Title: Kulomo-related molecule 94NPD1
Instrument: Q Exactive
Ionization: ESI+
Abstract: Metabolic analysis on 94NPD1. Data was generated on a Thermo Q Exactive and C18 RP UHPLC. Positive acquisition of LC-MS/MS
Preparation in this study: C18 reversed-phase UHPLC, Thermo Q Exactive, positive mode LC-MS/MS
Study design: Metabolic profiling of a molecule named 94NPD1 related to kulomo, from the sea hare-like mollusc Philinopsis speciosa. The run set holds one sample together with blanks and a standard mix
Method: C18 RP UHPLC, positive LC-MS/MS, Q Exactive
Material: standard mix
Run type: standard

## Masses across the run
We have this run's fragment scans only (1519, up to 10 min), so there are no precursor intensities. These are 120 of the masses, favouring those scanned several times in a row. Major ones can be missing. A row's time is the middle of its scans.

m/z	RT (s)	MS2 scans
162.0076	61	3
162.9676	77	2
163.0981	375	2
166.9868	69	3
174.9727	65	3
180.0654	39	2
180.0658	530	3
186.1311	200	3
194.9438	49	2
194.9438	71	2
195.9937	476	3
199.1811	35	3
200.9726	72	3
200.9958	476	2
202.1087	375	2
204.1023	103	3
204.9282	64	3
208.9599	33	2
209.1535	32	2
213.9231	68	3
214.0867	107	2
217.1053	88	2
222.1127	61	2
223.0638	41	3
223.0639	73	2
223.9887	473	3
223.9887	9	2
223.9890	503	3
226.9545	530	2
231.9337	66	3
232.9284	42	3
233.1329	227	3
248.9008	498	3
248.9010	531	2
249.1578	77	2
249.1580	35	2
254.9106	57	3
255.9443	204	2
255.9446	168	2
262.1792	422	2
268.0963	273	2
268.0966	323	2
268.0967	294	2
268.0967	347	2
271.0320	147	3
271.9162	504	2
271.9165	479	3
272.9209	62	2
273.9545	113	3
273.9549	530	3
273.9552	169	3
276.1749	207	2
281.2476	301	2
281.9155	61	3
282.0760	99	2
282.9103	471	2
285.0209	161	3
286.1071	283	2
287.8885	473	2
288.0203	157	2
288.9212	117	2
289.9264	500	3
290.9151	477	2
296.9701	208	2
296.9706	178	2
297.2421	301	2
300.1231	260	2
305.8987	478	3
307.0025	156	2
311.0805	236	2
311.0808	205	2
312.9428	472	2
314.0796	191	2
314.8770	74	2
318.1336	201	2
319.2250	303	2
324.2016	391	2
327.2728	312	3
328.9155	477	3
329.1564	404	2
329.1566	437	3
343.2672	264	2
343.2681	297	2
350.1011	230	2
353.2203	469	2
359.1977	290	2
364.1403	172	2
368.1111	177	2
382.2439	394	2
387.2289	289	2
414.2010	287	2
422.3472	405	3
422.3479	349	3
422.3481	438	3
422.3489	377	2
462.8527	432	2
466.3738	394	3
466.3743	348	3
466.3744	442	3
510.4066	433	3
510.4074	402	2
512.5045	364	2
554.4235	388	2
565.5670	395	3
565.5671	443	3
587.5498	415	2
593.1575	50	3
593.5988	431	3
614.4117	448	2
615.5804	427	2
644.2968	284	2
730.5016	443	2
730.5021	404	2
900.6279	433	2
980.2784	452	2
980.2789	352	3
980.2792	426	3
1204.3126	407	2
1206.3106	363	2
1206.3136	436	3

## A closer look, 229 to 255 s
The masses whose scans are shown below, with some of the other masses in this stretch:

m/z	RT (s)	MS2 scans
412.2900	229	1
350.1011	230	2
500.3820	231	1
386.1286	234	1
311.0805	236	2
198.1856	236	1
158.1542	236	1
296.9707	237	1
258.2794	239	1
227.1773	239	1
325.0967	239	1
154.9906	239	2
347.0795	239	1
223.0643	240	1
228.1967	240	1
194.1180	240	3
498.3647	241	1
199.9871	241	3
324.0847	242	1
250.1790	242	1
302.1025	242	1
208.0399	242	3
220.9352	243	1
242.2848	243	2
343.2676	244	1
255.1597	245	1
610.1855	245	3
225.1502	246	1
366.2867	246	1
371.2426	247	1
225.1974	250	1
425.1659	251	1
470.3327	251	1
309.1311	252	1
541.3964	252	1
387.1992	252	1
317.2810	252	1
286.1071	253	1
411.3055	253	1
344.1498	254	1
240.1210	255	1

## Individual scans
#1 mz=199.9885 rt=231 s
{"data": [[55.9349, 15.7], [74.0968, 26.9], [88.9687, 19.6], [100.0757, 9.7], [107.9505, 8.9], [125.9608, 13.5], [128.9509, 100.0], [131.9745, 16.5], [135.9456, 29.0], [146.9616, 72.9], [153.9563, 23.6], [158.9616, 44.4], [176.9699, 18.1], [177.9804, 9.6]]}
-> Likely inorganic or metal-containing ion.

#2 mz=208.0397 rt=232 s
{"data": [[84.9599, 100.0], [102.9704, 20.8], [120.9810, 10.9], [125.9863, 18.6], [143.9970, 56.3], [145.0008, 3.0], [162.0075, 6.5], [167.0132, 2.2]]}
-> Reads as calcium adduct ion (CaC7H10N3O2+).

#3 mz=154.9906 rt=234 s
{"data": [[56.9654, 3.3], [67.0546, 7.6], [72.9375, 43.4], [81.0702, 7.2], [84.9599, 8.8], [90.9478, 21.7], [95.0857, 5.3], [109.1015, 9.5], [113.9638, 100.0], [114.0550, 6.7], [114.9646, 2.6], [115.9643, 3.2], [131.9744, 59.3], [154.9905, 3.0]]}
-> Likely inorganic or metal-containing ion.

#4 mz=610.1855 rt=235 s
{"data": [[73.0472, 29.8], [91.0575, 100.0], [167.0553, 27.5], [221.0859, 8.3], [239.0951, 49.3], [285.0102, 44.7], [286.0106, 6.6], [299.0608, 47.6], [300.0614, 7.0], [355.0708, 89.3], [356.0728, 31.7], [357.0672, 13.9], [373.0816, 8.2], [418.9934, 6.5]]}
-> Likely siloxane background ion.

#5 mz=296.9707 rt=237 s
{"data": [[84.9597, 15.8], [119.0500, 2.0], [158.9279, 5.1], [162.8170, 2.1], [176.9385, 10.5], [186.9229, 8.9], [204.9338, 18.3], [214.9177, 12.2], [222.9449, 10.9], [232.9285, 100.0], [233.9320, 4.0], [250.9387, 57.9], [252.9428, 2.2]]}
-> Likely inorganic or metal-containing ion.

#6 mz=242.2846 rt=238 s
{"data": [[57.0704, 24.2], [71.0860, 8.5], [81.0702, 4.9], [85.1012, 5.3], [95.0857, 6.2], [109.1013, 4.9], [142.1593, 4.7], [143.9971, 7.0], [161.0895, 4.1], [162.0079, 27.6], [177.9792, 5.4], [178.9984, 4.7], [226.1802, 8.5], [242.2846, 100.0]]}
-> The ion is C16H36N+.

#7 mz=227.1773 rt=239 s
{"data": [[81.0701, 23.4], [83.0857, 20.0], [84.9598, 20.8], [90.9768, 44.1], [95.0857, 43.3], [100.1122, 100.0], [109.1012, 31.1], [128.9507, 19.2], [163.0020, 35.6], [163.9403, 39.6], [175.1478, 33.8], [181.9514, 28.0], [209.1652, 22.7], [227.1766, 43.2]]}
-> By mass alone: 109.1012 C8H13+, 100.1122 C6H14N+, 95.0857 C7H11+, 83.0857 C6H11+, 81.0701 C6H9+. Formula: undetermined. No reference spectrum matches.

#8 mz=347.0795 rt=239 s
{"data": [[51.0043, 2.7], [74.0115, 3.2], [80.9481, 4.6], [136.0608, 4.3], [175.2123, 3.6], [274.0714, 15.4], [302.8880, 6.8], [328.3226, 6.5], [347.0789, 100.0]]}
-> The ion is C13H16N4NaO4S+. Another ion of the same compound would help confirm this.

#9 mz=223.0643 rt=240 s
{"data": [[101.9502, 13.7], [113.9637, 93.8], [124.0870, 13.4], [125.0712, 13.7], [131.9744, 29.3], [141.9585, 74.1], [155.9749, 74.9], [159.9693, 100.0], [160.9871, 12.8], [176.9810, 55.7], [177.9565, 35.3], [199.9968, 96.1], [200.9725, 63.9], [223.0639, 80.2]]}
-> Formula: undetermined. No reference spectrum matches.

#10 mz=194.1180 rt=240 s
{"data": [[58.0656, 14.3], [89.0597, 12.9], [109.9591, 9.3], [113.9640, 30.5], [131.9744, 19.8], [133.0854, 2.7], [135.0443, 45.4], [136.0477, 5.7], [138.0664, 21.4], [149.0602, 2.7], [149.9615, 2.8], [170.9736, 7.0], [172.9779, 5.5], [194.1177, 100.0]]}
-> Best ion formula, uncertain: C11H16NO2+. May be an in-source fragment.

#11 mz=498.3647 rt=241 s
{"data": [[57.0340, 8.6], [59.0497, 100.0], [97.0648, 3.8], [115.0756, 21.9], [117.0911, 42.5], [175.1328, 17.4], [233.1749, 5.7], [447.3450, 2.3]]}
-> C24H52NO9+; most likely C24H48O9 as [M+NH4]+. No structure assigned. Class: Organooxygen compounds.
Peak assignments:
57.0340 C3H5O+
59.0497 C3H7O+
115.0756 C6H11O2+
117.0911 C6H13O2+
175.1328 C9H19O3+
233.1749 C12H25O4+

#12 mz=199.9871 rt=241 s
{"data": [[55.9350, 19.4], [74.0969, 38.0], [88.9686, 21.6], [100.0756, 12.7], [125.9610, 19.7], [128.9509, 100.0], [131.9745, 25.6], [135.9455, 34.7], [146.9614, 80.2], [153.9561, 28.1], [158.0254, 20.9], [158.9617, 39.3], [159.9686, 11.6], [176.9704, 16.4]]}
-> Likely inorganic or metal-containing ion.

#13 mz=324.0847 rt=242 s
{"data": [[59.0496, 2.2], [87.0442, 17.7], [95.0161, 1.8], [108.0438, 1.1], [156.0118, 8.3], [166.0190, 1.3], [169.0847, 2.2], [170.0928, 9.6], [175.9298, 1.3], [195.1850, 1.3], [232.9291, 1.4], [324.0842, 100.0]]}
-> Best ion formula, uncertain: C16H15NNaO5+. Another ion of the same compound would help confirm this.

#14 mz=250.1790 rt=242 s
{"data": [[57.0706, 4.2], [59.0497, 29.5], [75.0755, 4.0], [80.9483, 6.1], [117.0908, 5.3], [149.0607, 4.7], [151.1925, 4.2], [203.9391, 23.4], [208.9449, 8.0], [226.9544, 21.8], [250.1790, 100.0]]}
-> The ion is C13H25NNaO2+. Another ion of the same compound would help confirm this.

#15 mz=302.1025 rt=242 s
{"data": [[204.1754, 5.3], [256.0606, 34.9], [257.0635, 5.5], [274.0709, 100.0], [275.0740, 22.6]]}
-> Best ion formula, uncertain: C16H16NO5+.
Chance of each structure for C16H15NO5 [M+H]+:
CCOC(=O)c1cn2c(cc1=O)-c1cc(O)c(O)cc1CC2 0.07
CCOC(=O)c1cn2c3c(cc(OC)cc3c1=O)C(=O)CC2 0.07
not listed 0.86
Peak assignments:
256.0606 C14H10NO4+ loss of C2H6O
274.0709 C14H12NO5+ loss of C2H4

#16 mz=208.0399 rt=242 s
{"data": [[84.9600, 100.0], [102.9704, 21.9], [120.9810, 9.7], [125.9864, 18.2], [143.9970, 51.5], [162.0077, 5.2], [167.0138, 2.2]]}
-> Reads as calcium adduct ion (CaC7H10N3O2+).

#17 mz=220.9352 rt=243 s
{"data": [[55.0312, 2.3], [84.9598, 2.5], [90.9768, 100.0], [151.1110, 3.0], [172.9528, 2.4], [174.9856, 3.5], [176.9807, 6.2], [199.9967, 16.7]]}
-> Likely inorganic or metal-containing ion.

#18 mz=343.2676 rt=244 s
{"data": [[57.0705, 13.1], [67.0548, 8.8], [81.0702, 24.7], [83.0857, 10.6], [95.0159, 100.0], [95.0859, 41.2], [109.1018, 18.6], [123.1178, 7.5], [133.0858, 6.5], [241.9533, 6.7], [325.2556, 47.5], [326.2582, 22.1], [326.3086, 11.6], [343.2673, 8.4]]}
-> Best ion formula, uncertain: C20H39O2S+.
Chance of each structure for C20H38O2S [M+H]+:
CCCCCC=CCC=CCCCCCCCCS(=O)CCO (in silico) 0.16
not listed 0.84
Peak assignments:
57.0705 C4H9+
67.0548 C5H7+
81.0702 C6H9+
83.0857 C6H11+
95.0159 C2H7O2S+
95.0859 C7H11+
109.1018 C8H13+
123.1178 C9H15+
325.2556 C20H37OS+ loss of H2O
343.2673 C20H39O2S+ (precursor)

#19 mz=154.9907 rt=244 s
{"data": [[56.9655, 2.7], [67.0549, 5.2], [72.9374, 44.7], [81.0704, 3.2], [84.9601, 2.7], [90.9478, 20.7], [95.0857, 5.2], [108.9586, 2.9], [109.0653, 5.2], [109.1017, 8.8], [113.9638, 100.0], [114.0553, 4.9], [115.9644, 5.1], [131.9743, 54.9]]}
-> Likely inorganic or metal-containing ion.

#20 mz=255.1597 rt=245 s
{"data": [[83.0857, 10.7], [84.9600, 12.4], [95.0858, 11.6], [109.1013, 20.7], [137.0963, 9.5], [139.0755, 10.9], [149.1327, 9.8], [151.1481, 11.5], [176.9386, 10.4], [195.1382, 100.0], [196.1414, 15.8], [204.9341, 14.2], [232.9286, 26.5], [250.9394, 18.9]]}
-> C14H23O4+; most likely C14H22O4 as [M+H]+. No structure assigned.
Peak assignments:
83.0857 C6H11+
95.0858 C7H11+
109.1013 C8H13+
137.0963 C9H13O+
139.0755 C8H11O2+
149.1327 C11H17+
151.1481 C11H19+
195.1382 C12H19O2+ loss of C2H4O2

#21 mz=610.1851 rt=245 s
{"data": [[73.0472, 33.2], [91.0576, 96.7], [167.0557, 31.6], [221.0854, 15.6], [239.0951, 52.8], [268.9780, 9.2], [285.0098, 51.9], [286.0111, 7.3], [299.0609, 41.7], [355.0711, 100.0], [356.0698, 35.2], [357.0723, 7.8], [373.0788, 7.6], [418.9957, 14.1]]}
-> Likely siloxane background ion.

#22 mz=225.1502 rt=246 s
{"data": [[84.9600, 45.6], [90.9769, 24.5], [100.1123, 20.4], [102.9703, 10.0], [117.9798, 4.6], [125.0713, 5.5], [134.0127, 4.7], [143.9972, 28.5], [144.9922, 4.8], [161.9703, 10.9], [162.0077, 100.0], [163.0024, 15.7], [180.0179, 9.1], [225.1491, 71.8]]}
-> Best ion formula, uncertain: C13H21O3+. This spectrum alone may not be enough to confirm it. Some main peaks are unassigned, so the spectrum may be mixed.

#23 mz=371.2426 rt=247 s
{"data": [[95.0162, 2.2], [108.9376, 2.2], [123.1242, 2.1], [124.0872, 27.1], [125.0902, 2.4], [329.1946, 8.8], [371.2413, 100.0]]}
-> The ion is C18H36NaO6+. Another ion of the same compound would help confirm this.

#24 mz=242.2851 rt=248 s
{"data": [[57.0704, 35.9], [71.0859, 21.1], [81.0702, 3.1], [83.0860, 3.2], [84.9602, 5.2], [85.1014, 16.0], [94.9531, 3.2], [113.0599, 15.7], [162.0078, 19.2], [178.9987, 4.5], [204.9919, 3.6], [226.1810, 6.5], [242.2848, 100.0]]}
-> The ion is C16H36N+. Class: Organonitrogen compounds. A better scan would help confirm this.
Peak assignments:
57.0704 C4H9+
71.0859 C5H11+
83.0860 C6H11+
85.1014 C6H13+
242.2848 C16H36N+ (precursor)

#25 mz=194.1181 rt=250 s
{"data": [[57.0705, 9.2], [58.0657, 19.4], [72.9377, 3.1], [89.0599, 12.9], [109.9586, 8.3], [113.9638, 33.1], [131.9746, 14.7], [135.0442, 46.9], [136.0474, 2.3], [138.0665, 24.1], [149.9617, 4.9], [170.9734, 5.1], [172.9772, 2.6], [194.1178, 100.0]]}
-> C11H16NO2+; most likely C11H15NO2 as [M+H]+. No structure assigned.

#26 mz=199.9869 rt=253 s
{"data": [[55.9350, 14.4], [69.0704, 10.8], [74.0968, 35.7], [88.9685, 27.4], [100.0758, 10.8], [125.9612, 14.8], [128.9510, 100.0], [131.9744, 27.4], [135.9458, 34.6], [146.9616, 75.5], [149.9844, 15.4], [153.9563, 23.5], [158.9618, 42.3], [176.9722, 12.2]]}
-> Likely inorganic or metal-containing ion.

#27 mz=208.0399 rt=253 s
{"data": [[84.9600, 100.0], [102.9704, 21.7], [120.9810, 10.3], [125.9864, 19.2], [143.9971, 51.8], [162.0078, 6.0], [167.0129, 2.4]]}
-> Reads as calcium adduct ion (CaC7H10N3O2+).

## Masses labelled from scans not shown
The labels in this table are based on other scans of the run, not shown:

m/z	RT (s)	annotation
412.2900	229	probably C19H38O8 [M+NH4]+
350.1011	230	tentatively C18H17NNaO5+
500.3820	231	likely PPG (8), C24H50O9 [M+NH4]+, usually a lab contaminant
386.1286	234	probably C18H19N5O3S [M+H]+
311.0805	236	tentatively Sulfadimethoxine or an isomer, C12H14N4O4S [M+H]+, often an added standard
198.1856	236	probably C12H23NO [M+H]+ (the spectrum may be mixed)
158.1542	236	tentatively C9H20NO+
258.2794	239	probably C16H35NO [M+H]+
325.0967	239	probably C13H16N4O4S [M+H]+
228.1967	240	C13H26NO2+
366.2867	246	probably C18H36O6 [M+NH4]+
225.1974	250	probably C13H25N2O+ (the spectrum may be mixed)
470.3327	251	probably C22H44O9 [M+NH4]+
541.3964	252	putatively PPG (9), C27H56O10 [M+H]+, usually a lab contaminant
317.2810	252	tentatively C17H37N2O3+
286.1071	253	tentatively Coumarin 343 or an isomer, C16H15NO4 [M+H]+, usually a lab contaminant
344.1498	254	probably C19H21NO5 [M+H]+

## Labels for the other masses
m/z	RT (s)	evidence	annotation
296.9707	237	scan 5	probably an inorganic or metal-containing ion
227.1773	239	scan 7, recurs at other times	unlabelled (perhaps background, or a peak's tail)
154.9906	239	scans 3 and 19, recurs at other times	probably an inorganic or metal-containing ion (perhaps background, or a peak's tail)
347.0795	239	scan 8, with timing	probably [M+Na]+ of the molecule that gives 325.0967 (C13H16N4O4S)
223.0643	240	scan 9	unlabelled
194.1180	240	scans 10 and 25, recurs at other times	probably C11H15NO2 [M+H]+ (perhaps background, or a peak's tail)
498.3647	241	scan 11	probably C24H48O9 [M+NH4]+
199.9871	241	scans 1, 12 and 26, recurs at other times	probably an inorganic or metal-containing ion (perhaps background, or a peak's tail)
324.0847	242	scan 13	tentatively C16H15NNaO5+
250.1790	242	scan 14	probably C13H25NNaO2+
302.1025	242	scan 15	tentatively C16H16NO5+
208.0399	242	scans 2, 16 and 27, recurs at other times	probably a calcium adduct ion (perhaps background, or a peak's tail)
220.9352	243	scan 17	probably an inorganic or metal-containing ion
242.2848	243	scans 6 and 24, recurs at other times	probably C16H36N+ (perhaps background, or a peak's tail)
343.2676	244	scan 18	tentatively C20H39O2S+
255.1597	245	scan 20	probably C14H22O4 [M+H]+
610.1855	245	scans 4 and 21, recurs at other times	probably a siloxane background ion (perhaps background, or a peak's tail)
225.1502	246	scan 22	tentatively C13H21O3+ (the spectrum may be mixed)
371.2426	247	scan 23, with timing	probably [M+Na]+ of the molecule that gives 366.2867 (C18H36O6)
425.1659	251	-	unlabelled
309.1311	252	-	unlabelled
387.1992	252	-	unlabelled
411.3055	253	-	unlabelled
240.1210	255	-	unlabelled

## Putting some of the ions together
- At 239 s, 2 masses probably come from one molecule, C13H16N4O4S: 325.0967 [M+H]+ and 347.0795 [M+Na]+.
- At 246 s, 2 masses probably come from one molecule, C18H36O6: 366.2867 [M+NH4]+ and 371.2426 [M+Na]+.